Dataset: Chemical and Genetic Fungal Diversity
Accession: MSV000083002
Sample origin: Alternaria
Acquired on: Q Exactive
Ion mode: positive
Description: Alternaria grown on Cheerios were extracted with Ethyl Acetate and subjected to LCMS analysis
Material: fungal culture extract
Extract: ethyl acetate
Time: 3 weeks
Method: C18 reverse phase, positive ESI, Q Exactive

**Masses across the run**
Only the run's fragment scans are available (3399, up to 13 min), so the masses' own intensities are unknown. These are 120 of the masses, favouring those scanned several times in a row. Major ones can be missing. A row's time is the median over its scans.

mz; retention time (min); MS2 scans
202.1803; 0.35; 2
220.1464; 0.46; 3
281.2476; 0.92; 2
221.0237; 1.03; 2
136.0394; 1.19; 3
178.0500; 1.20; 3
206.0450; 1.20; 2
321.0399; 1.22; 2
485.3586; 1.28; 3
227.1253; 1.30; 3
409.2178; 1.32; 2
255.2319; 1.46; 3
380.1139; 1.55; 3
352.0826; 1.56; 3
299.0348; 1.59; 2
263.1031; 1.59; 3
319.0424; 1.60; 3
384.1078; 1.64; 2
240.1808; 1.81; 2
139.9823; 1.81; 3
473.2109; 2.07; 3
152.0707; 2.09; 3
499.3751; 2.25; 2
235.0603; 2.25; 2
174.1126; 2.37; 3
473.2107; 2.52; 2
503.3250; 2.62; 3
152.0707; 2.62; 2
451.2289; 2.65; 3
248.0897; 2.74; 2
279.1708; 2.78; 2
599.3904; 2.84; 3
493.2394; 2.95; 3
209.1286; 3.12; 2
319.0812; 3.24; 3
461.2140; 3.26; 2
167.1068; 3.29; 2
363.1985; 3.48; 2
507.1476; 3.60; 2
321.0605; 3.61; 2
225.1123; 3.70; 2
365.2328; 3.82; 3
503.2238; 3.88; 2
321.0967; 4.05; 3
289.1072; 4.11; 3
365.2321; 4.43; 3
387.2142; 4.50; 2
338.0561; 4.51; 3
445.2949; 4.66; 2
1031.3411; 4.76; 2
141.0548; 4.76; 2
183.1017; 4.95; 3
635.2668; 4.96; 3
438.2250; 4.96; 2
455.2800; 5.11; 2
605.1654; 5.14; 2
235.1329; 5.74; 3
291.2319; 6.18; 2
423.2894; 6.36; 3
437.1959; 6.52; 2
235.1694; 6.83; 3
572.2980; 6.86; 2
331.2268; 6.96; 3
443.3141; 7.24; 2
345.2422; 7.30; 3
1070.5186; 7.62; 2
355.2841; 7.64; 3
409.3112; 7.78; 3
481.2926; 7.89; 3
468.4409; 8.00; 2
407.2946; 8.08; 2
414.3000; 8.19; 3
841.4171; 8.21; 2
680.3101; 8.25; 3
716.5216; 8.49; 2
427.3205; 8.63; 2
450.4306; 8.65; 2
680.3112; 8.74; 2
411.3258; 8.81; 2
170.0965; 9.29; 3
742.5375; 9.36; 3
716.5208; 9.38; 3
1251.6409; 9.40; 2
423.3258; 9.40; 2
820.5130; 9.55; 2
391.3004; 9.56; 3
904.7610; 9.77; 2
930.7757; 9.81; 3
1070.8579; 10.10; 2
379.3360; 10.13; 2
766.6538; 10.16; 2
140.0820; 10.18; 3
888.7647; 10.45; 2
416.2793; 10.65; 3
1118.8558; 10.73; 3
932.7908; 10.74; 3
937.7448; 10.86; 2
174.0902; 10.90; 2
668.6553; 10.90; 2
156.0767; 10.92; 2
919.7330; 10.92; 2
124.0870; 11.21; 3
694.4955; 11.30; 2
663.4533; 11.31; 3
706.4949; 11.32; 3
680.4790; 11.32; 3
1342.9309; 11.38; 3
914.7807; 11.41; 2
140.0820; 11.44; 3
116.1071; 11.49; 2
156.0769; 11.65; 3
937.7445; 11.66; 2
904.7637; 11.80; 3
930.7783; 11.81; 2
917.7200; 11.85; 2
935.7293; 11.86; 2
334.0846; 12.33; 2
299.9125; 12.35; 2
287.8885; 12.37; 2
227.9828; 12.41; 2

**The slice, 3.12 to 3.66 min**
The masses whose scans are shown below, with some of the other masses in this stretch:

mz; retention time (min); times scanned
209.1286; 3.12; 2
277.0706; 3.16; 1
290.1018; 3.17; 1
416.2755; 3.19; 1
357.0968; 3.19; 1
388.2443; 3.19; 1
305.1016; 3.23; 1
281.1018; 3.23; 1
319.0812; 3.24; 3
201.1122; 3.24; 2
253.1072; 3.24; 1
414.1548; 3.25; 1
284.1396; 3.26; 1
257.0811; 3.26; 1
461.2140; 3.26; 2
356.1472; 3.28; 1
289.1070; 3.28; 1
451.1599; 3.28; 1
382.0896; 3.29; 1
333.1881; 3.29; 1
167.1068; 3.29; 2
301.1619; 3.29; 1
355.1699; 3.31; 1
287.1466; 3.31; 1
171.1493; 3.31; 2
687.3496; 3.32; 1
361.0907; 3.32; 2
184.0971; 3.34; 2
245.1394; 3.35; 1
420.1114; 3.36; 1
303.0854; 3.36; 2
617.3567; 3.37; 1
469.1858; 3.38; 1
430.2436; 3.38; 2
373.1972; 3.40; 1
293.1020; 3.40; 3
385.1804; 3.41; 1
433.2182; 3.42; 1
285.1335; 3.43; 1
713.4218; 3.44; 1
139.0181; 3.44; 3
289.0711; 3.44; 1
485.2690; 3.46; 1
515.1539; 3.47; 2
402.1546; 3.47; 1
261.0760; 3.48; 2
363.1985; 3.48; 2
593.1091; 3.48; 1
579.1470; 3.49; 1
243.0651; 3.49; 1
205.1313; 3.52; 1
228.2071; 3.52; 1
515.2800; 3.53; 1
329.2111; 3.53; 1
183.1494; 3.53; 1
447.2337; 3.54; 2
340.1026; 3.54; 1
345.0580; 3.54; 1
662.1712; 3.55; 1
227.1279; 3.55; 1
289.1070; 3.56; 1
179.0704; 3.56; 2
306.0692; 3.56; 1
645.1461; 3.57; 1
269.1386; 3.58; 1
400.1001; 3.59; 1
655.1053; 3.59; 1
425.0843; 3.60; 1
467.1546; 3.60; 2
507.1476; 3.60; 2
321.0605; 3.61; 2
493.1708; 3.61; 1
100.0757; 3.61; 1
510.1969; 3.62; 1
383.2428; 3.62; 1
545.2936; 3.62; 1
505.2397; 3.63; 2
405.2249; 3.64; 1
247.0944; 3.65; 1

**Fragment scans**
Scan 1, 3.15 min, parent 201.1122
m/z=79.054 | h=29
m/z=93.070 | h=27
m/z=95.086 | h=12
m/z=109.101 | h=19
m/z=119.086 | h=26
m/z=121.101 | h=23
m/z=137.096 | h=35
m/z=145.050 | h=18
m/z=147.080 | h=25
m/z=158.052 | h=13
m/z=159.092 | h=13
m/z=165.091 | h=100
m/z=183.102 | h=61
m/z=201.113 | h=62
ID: Fragments: 183.102 C10H15O3+, 165.091 C10H13O2+. Ion formula C10H17O4+; adduct and structure open.

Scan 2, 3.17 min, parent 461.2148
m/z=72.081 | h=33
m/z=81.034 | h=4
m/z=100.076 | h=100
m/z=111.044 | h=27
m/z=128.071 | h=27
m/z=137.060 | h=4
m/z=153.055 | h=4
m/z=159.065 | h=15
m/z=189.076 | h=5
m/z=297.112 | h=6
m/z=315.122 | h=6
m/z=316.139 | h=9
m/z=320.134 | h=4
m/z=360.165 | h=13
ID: C20H33N2O10+; most likely C20H32N2O10 as [M+H]+. No structure assigned. Class: Carboxylic acids and derivatives.

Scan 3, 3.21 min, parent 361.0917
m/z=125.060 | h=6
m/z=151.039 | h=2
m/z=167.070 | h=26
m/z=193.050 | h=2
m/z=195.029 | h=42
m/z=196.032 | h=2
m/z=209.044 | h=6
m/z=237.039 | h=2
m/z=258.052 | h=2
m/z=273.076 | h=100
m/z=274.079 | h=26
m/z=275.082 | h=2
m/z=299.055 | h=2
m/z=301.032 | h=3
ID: Peaks explained: 273.076 C15H13O5+, 195.029 C9H7O5+, 167.070 C9H11O3+. C18H17O8+; most likely C18H16O8 as [M+H]+. No structure assigned.

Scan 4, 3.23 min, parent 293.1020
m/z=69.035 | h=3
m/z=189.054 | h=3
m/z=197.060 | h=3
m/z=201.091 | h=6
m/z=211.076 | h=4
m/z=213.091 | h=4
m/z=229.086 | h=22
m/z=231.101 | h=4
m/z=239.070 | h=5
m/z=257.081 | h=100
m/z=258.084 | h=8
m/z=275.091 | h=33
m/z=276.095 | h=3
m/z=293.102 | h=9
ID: Assigned product ions: 275.091 C15H15O5+, 257.081 C15H13O4+, 239.070 C15H11O3+, 231.101 C14H15O3+, 229.086 C14H13O3+, 201.091 C13H13O2+. Neutral formula C15H16O6 ([M+H]+); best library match Altenuene, SMILES COc1cc(O)c2c(c1)C1=CC(O)C(O)CC1(C)OC2=O. (Organoheterocyclic compounds > Benzopyrans)

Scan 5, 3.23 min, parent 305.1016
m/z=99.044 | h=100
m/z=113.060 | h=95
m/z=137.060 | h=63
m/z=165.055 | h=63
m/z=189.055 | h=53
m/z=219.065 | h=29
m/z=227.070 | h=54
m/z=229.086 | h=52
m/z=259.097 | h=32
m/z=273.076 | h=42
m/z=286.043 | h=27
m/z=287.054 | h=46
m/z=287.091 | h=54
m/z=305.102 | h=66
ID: Assigned product ions: 165.055 C9H9O3+, 137.060 C8H9O2+, 113.060 C6H9O2+, 99.044 C5H7O2+. C16H17O6+; most likely C16H16O6 as [M+H]+. No structure assigned.

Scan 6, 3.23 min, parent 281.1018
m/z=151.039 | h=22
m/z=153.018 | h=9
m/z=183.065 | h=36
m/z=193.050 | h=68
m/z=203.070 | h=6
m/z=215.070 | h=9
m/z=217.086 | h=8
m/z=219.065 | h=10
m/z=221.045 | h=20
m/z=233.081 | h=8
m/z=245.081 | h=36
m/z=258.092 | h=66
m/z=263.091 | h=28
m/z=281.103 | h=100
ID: Peaks explained: 193.050 C10H9O4+, 183.065 C9H11O4+. C14H17O6+; most likely C14H16O6 as [M+H]+. No structure assigned.

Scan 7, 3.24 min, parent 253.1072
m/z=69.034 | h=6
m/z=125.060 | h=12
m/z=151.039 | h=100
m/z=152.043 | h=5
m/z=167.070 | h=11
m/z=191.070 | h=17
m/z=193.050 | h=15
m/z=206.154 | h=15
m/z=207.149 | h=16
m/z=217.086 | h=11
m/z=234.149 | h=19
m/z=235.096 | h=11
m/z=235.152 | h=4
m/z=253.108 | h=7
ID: C13H17O5+; most likely C13H16O5 as [M+H]+. No structure assigned. Class: Organooxygen compounds.

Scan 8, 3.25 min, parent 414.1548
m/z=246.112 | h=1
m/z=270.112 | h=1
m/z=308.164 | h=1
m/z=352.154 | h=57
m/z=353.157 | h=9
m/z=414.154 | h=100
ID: Ion formula C22H24NO7+; adduct and structure open.

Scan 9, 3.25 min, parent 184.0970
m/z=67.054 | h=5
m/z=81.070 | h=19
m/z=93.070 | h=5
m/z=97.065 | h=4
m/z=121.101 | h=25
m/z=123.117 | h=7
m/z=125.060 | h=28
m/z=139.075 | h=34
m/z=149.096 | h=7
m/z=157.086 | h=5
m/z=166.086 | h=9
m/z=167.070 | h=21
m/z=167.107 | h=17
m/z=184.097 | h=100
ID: Fragment formulas: 139.075 C8H11O2+, 125.060 C7H9O2+. C9H14NO3+; most likely C9H13NO3 as [M+H]+. No structure assigned.
Chance of each structure for C9H13NO3 [M+H]+: 3-Aipta, CC(=O)C1=C(O)C(C(C)C)NC1=O (20%); not listed (80%)

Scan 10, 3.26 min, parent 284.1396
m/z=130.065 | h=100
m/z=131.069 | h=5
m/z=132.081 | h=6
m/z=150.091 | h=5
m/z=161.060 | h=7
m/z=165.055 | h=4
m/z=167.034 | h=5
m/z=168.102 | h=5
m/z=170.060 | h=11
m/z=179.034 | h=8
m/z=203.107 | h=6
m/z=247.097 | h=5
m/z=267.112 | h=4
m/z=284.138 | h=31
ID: Characteristic ions: 130.065 indolylmethyl (quinolinium). [M+H]+ of C16H17N3O2. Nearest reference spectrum cyclo(L-Trp-L-Pro), O=C1NC(Cc2c[nH]c3ccccc23)C(=O)N2CCCC12; the fit is partial, so an isomer is as likely. (Organic acids and derivatives / Carboxylic acids and derivatives)

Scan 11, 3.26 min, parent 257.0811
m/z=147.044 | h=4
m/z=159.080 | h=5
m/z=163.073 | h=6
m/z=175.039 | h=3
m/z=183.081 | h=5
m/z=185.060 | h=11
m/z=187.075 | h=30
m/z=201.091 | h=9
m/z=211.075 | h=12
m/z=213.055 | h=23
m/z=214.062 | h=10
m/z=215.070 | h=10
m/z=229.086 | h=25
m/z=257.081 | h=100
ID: Assigned ions: 229.086 C14H13O3+, 213.055 C13H9O3+, 187.075 C12H11O2+. Ion formula C15H13O4+; adduct and structure open.

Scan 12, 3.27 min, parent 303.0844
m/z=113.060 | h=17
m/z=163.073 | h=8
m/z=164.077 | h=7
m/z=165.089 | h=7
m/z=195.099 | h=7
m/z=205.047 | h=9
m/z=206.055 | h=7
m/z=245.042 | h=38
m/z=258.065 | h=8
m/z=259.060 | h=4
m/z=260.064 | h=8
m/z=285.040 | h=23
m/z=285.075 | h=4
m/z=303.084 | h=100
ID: Assigned product ions: 245.042 C11H10NaO5+, 205.047 C9H10NaO4+, 113.060 C6H9O2+. C14H16NaO6+; most likely C14H16O6 as [M+Na]+. No structure assigned.

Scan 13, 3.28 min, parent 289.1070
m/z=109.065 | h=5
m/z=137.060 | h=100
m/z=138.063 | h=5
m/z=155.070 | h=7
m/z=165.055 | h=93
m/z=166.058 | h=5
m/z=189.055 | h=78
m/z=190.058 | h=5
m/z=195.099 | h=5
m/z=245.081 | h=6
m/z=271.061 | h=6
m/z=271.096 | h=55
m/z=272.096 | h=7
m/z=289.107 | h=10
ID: Assigned ions: 271.096 C16H15O4+, 189.055 C11H9O3+, 165.055 C9H9O3+, 137.060 C8H9O2+. Ion formula C16H17O5+; adduct and structure open.

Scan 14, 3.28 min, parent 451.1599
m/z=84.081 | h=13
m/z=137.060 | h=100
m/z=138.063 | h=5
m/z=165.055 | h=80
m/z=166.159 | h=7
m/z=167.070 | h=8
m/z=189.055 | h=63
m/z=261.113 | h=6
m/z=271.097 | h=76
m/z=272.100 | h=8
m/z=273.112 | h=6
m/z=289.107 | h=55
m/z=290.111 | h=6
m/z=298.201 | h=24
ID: Neutral losses: C6H10O5 to 289.107, C6H12O6 to 271.097. Low-mass fragments fit 166.159 C11H20N+, 137.060 C8H9O2+, 84.081 C5H10N+. No formula scored well. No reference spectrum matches.

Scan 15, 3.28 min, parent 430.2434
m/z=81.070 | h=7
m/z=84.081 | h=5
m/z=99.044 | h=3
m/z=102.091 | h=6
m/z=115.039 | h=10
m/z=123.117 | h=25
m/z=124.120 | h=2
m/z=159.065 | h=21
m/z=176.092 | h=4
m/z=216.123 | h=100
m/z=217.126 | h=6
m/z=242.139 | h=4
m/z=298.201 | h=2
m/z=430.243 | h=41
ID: Fragments: 216.123 C10H18NO4+, 123.117 C9H15+. Ion formula C21H36NO8+; adduct and structure open. Class: Carboxylic acids and derivatives.

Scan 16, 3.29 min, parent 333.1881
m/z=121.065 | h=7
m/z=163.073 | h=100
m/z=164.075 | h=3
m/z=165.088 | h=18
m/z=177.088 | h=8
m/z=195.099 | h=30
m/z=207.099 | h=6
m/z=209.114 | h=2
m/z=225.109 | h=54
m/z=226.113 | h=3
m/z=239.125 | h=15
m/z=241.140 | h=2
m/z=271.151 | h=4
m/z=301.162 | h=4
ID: Peaks explained: 271.151 C10H19N6O3+, 239.125 C9H15N6O2+, 177.088 C7H9N6+, 165.088 C6H9N6+, 163.073 C6H7N6+, 121.065 C8H9O+. C12H25N6O5+; most likely C12H24N6O5 as [M+H]+. No structure assigned.
Chance of each structure for C12H24N6O5 [M+H]+: COCN(COC)c1nc(NCO)nc(N(COC)COC)n1 (47%); COCNc1nc(N(CO)COC)nc(N(COC)COC)n1 (30%); not listed (23%)

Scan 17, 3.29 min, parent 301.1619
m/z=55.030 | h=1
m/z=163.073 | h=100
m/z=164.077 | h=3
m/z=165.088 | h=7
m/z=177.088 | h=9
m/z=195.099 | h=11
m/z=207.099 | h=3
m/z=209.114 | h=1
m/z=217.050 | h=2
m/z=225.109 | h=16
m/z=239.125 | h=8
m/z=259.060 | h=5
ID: Fragments: 225.109 C8H13N6O2+, 163.073 C6H7N6+. C11H21N6O4+; most likely C11H20N6O4 as [M+H]+. No structure assigned.
Chance of each structure: COCNc1nc(N(CO)COC)nc(N(CO)COC)n1 as [M+H-H2O]+ (18%); COCNc1nc(NC(C)=O)nc(N(COC)COC)n1 as [M+H]+ (7%); COCN(CO)c1nc(NCO)nc(N(COC)COC)n1 as [M+H-H2O]+ (6%); COCNc1nc(N(C)COC)nc(N(C=O)COC)n1 as [M+H]+ (4%); not listed (65%)

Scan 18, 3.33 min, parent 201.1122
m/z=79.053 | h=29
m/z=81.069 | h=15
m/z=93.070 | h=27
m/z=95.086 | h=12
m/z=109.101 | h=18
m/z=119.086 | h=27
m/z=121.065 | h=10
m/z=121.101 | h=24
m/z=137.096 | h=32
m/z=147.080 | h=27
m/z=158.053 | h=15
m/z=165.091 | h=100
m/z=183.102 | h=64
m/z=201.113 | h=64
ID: Assigned product ions: 183.102 C10H15O3+, 165.091 C10H13O2+, 137.096 C9H13O+, 79.053 C6H7+. Ion formula C10H17O4+; adduct and structure open.

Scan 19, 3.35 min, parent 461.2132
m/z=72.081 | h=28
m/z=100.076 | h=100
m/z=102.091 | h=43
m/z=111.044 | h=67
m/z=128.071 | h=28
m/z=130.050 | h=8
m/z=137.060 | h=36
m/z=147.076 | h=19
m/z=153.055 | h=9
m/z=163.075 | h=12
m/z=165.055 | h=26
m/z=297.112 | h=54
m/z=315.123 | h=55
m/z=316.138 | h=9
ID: C20H33N2O10+; most likely C20H32N2O10 as [M+H]+. No structure assigned. Class: Carboxylic acids and derivatives. This scan alone may not settle the call.

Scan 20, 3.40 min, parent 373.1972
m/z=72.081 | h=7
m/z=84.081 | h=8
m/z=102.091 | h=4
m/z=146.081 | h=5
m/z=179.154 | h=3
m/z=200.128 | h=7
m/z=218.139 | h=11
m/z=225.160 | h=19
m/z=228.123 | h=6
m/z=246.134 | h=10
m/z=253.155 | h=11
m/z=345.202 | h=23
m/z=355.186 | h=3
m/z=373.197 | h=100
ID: C17H29N2O7+; most likely C17H28N2O7 as [M+H]+. No structure assigned.

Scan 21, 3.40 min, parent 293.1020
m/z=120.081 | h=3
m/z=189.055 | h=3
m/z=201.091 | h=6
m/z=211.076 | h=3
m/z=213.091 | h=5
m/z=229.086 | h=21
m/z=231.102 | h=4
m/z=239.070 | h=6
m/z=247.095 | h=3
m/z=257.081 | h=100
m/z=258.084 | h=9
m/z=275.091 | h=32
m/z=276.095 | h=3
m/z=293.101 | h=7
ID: Neutral losses: H2O (water) to 275.091, H4O2 (two waters) to 257.081. [M+H]+ of Altenuene (C15H16O6); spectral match. COc1cc(O)c2c(c1)C1=CC(O)C(O)CC1(C)OC2=O. (Organoheterocyclic compounds > Benzopyrans)

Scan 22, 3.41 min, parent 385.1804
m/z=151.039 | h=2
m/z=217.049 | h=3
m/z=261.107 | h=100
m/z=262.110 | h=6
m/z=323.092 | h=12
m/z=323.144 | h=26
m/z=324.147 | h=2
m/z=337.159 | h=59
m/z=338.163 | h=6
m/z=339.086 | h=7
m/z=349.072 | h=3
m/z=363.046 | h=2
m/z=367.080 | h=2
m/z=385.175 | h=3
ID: Assigned ions: 337.159 C12H22N6NaO4+, 323.144 C11H20N6NaO4+. Tentative composition C13H26N6NaO6+.
Chance of each structure for C13H26N6O6 [M+Na]+: COCN(COC)c1nc(N(CO)CO)nc(N(COC)COC)n1 (32%); COCN(CO)c1nc(N(CO)COC)nc(N(COC)COC)n1 (12%); not listed (56%)

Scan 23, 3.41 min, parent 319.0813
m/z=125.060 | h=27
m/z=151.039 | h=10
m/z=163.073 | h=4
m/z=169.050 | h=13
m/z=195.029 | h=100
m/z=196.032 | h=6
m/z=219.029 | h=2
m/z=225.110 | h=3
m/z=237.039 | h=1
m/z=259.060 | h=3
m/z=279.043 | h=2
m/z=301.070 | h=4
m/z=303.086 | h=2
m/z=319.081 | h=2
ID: Fragment formulas: 195.029 C9H7O5+, 169.050 C8H9O4+, 125.060 C7H9O2+. C16H15O7+; most likely C16H14O7 as [M+H]+. No structure assigned. Class: Benzene and substituted derivatives.

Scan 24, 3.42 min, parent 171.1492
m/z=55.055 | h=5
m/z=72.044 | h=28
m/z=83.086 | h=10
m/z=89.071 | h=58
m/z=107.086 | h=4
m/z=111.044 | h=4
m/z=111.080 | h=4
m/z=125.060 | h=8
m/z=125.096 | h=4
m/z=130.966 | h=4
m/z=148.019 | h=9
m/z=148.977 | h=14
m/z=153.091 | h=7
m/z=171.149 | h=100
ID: Fragment formulas: 89.071 C3H9N2O+, 72.044 C3H6NO+. C9H19N2O+; most likely C9H18N2O as [M+H]+. No structure assigned.

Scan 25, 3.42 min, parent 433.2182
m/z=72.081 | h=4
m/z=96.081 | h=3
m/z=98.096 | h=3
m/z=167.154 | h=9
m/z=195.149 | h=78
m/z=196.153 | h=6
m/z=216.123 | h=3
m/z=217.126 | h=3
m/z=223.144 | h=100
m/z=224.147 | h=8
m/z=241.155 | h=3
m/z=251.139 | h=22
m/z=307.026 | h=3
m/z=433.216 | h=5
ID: Low-mass fragments fit 167.154 C10H19N2+. Formula candidates: C19H33N2O9+, score 0.39. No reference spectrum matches.

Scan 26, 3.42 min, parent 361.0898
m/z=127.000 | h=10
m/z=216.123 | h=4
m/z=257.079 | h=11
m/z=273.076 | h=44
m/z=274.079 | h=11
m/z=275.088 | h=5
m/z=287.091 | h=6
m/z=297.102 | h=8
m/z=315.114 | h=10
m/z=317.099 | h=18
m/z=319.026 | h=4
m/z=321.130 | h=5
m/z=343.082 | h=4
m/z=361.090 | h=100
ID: C16H18NaO8+; most likely C16H18O8 as [M+Na]+. No structure assigned.

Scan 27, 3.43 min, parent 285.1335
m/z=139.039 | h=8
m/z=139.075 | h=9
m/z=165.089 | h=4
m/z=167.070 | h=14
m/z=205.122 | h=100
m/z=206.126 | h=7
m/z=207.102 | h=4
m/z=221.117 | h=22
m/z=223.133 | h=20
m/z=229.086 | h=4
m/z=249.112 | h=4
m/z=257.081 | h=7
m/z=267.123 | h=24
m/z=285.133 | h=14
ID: Peaks explained: 267.123 C14H19O5+, 223.133 C13H19O3+, 221.117 C13H17O3+, 205.122 C13H17O2+. C14H21O6+; most likely C14H20O6 as [M+H]+. No structure assigned.
Chance of each structure for C14H20O6 [M+H]+: COc1cc(C(C)CC(C)(O)CC(=O)O)oc(=O)c1C (43%); not listed (57%)

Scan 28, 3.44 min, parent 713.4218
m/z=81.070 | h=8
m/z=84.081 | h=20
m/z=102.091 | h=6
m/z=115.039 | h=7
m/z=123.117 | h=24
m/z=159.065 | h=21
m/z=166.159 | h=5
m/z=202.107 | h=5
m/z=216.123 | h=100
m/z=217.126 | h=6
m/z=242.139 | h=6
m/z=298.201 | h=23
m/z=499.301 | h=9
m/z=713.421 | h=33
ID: Assigned ions: 499.301 C25H43N2O8+, 298.201 C16H28NO4+, 216.123 C10H18NO4+, 159.065 C7H11O4+, 123.117 C9H15+, 84.081 C5H10N+. Tentative composition C36H61N2O12+.

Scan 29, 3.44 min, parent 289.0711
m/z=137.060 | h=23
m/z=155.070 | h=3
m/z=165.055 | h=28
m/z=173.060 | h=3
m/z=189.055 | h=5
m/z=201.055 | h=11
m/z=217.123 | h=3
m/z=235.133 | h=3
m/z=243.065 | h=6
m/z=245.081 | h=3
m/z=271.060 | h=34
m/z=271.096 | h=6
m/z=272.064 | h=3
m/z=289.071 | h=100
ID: Peaks explained: 271.060 C15H11O5+, 165.055 C9H9O3+, 137.060 C8H9O2+. C15H13O6+; most likely C15H12O6 as [M+H]+. No structure assigned.

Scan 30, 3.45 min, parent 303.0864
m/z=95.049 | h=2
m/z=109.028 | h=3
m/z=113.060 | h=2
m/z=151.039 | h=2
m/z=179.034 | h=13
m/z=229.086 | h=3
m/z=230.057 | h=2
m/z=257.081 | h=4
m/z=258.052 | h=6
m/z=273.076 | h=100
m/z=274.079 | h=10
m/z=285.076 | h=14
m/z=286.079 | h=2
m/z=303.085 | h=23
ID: Assigned product ions: 285.076 C16H13O5+, 273.076 C15H13O5+, 179.034 C9H7O4+. Ion formula C16H15O6+; adduct and structure open.

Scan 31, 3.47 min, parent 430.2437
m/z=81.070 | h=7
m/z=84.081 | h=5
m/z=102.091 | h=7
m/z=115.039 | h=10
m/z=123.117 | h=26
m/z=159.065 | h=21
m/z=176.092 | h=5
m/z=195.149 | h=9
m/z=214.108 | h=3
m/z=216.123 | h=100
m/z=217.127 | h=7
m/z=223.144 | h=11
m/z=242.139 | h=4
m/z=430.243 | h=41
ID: Assigned product ions: 216.123 C10H18NO4+, 159.065 C7H11O4+, 123.117 C9H15+, 115.039 C5H7O3+. [M+H]+ of C21H35NO8, probably COC(=O)CCC(=O)OCCN1C(C)(C)CC(OC(=O)CCC(=O)OC)CC1(C)C. Class: Carboxylic acids and derivatives.
Chance of each structure for C21H35NO8 [M+H]+: COC(=O)CCC(=O)OCCN1C(C)(C)CC(OC(=O)CCC(=O)OC)CC1(C)C (77%); not listed (23%)

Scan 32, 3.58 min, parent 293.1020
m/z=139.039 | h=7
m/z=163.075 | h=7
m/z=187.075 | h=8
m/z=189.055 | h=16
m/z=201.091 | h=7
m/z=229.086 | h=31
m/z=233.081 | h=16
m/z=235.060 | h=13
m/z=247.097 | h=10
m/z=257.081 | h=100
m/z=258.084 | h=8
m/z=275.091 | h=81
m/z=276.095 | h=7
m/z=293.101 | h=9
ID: Formula C15H16O6, ion [M+H]+. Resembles Altenuene (C12=CC(O)C(O)CC1(C)OC(=O)c1c(O)cc(OC)cc12) but not peak for peak; possibly an isomer. (Benzopyrans)

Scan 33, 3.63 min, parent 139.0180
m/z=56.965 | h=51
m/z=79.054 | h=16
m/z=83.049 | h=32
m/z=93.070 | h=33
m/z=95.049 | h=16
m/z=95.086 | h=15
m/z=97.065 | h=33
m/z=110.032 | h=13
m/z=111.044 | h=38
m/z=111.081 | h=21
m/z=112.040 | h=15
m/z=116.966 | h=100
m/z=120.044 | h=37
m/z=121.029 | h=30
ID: No formula scored well. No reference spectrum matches.

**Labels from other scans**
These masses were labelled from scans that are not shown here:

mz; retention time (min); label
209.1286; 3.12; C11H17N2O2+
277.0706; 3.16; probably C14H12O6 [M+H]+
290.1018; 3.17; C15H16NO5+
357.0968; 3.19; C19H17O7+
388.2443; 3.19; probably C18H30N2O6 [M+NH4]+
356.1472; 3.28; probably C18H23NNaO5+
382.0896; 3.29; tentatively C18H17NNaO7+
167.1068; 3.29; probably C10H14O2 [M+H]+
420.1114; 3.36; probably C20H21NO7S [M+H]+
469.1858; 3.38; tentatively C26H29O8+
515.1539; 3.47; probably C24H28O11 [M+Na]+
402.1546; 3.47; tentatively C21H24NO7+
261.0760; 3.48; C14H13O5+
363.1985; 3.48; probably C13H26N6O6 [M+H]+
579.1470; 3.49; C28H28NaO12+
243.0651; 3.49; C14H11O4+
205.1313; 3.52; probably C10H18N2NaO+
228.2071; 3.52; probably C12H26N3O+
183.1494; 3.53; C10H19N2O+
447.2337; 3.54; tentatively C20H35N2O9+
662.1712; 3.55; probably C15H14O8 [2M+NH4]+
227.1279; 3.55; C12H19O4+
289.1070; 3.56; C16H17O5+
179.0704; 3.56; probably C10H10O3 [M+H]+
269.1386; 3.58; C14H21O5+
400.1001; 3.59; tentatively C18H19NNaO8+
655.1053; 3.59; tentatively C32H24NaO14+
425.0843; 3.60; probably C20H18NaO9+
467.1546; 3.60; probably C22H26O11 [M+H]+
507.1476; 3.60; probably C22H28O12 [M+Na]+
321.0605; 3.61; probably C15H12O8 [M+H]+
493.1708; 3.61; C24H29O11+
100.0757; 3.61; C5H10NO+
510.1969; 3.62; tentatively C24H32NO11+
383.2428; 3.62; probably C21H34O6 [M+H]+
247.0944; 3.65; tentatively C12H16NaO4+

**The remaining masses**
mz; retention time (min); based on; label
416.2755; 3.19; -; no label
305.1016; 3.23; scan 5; probably C16H16O6 [M+H]+
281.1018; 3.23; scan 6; probably C14H16O6 [M+H]+
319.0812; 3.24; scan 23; probably C16H14O7 [M+H]+
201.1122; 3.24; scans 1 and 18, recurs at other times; C10H17O4+ (perhaps background, or a peak's tail)
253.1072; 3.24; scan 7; probably C13H16O5 [M+H]+
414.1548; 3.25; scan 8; C22H24NO7+
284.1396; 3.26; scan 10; tentatively cyclo(L-Trp-L-Pro) or an isomer, C16H17N3O2 [M+H]+
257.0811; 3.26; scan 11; C15H13O4+
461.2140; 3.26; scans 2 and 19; probably C20H32N2O10 [M+H]+
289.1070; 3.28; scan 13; C16H17O5+
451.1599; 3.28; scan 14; no label
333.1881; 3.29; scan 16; probably C12H24N6O5 [M+H]+
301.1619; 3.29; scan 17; probably C11H20N6O4 [M+H]+
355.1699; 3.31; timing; probably [M+Na]+ of the molecule that gives 333.1881 (C12H24N6O5)
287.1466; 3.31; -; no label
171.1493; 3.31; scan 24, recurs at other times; probably C9H18N2O [M+H]+ (perhaps background, or a peak's tail)
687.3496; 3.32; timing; probably [2M+Na]+ of the molecule that gives 333.1881 (C12H24N6O5)
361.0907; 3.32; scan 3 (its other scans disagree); probably C18H16O8 [M+H]+
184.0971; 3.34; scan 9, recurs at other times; probably C9H13NO3 [M+H]+ (perhaps background, or a peak's tail)
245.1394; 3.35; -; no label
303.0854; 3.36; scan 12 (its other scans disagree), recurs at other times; probably C14H16O6 [M+Na]+ (perhaps background, or a peak's tail)
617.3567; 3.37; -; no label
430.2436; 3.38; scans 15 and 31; likely COC(=O)CCC(=O)OCCN1C(C)(C)CC(OC(=O)CCC(=O)OC)CC1(C)C, C21H35NO8 [M+H]+, usually a lab contaminant
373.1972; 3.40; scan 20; probably C17H28N2O7 [M+H]+
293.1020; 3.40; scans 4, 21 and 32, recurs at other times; putatively Altenuene, C15H16O6 [M+H]+ (perhaps background, or a peak's tail)
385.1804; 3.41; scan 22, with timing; probably [M+Na]+ of the molecule that gives 363.1985 (C13H26N6O6)
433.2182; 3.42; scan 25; no label
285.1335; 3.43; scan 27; probably C14H20O6 [M+H]+
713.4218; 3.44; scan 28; tentatively C36H61N2O12+
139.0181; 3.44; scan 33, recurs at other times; no label (perhaps background, or a peak's tail)
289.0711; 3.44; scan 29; probably C15H12O6 [M+H]+
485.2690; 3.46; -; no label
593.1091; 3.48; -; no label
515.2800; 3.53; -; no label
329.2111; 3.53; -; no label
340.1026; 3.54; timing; probably [M+NH4]+ of the molecule that gives 662.1712 (C15H14O8)
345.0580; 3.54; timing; probably [M+Na]+ of the molecule that gives 662.1712 (C15H14O8)
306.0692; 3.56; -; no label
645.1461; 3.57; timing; probably [2M+H]+ of the molecule that gives 662.1712 (C15H14O8)
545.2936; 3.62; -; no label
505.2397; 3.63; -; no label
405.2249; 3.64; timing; probably [M+Na]+ of the molecule that gives 383.2428 (C21H34O6)

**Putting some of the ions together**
- At 3.29 min, 3 masses probably come from one molecule, C12H24N6O5: 333.1881 [M+H]+, 355.1699 [M+Na]+ and 687.3496 [2M+Na]+.
- At 3.48 min, 2 masses probably come from one molecule, C13H26N6O6: 363.1985 [M+H]+ and 385.1804 [M+Na]+.
- At 3.55 min, 4 masses probably come from one molecule, C15H14O8: 662.1712 [2M+NH4]+, 345.0580 [M+Na]+, 340.1026 [M+NH4]+ and 645.1461 [2M+H]+.
- At 3.62 min, 2 masses probably come from one molecule, C21H34O6: 383.2428 [M+H]+ and 405.2249 [M+Na]+.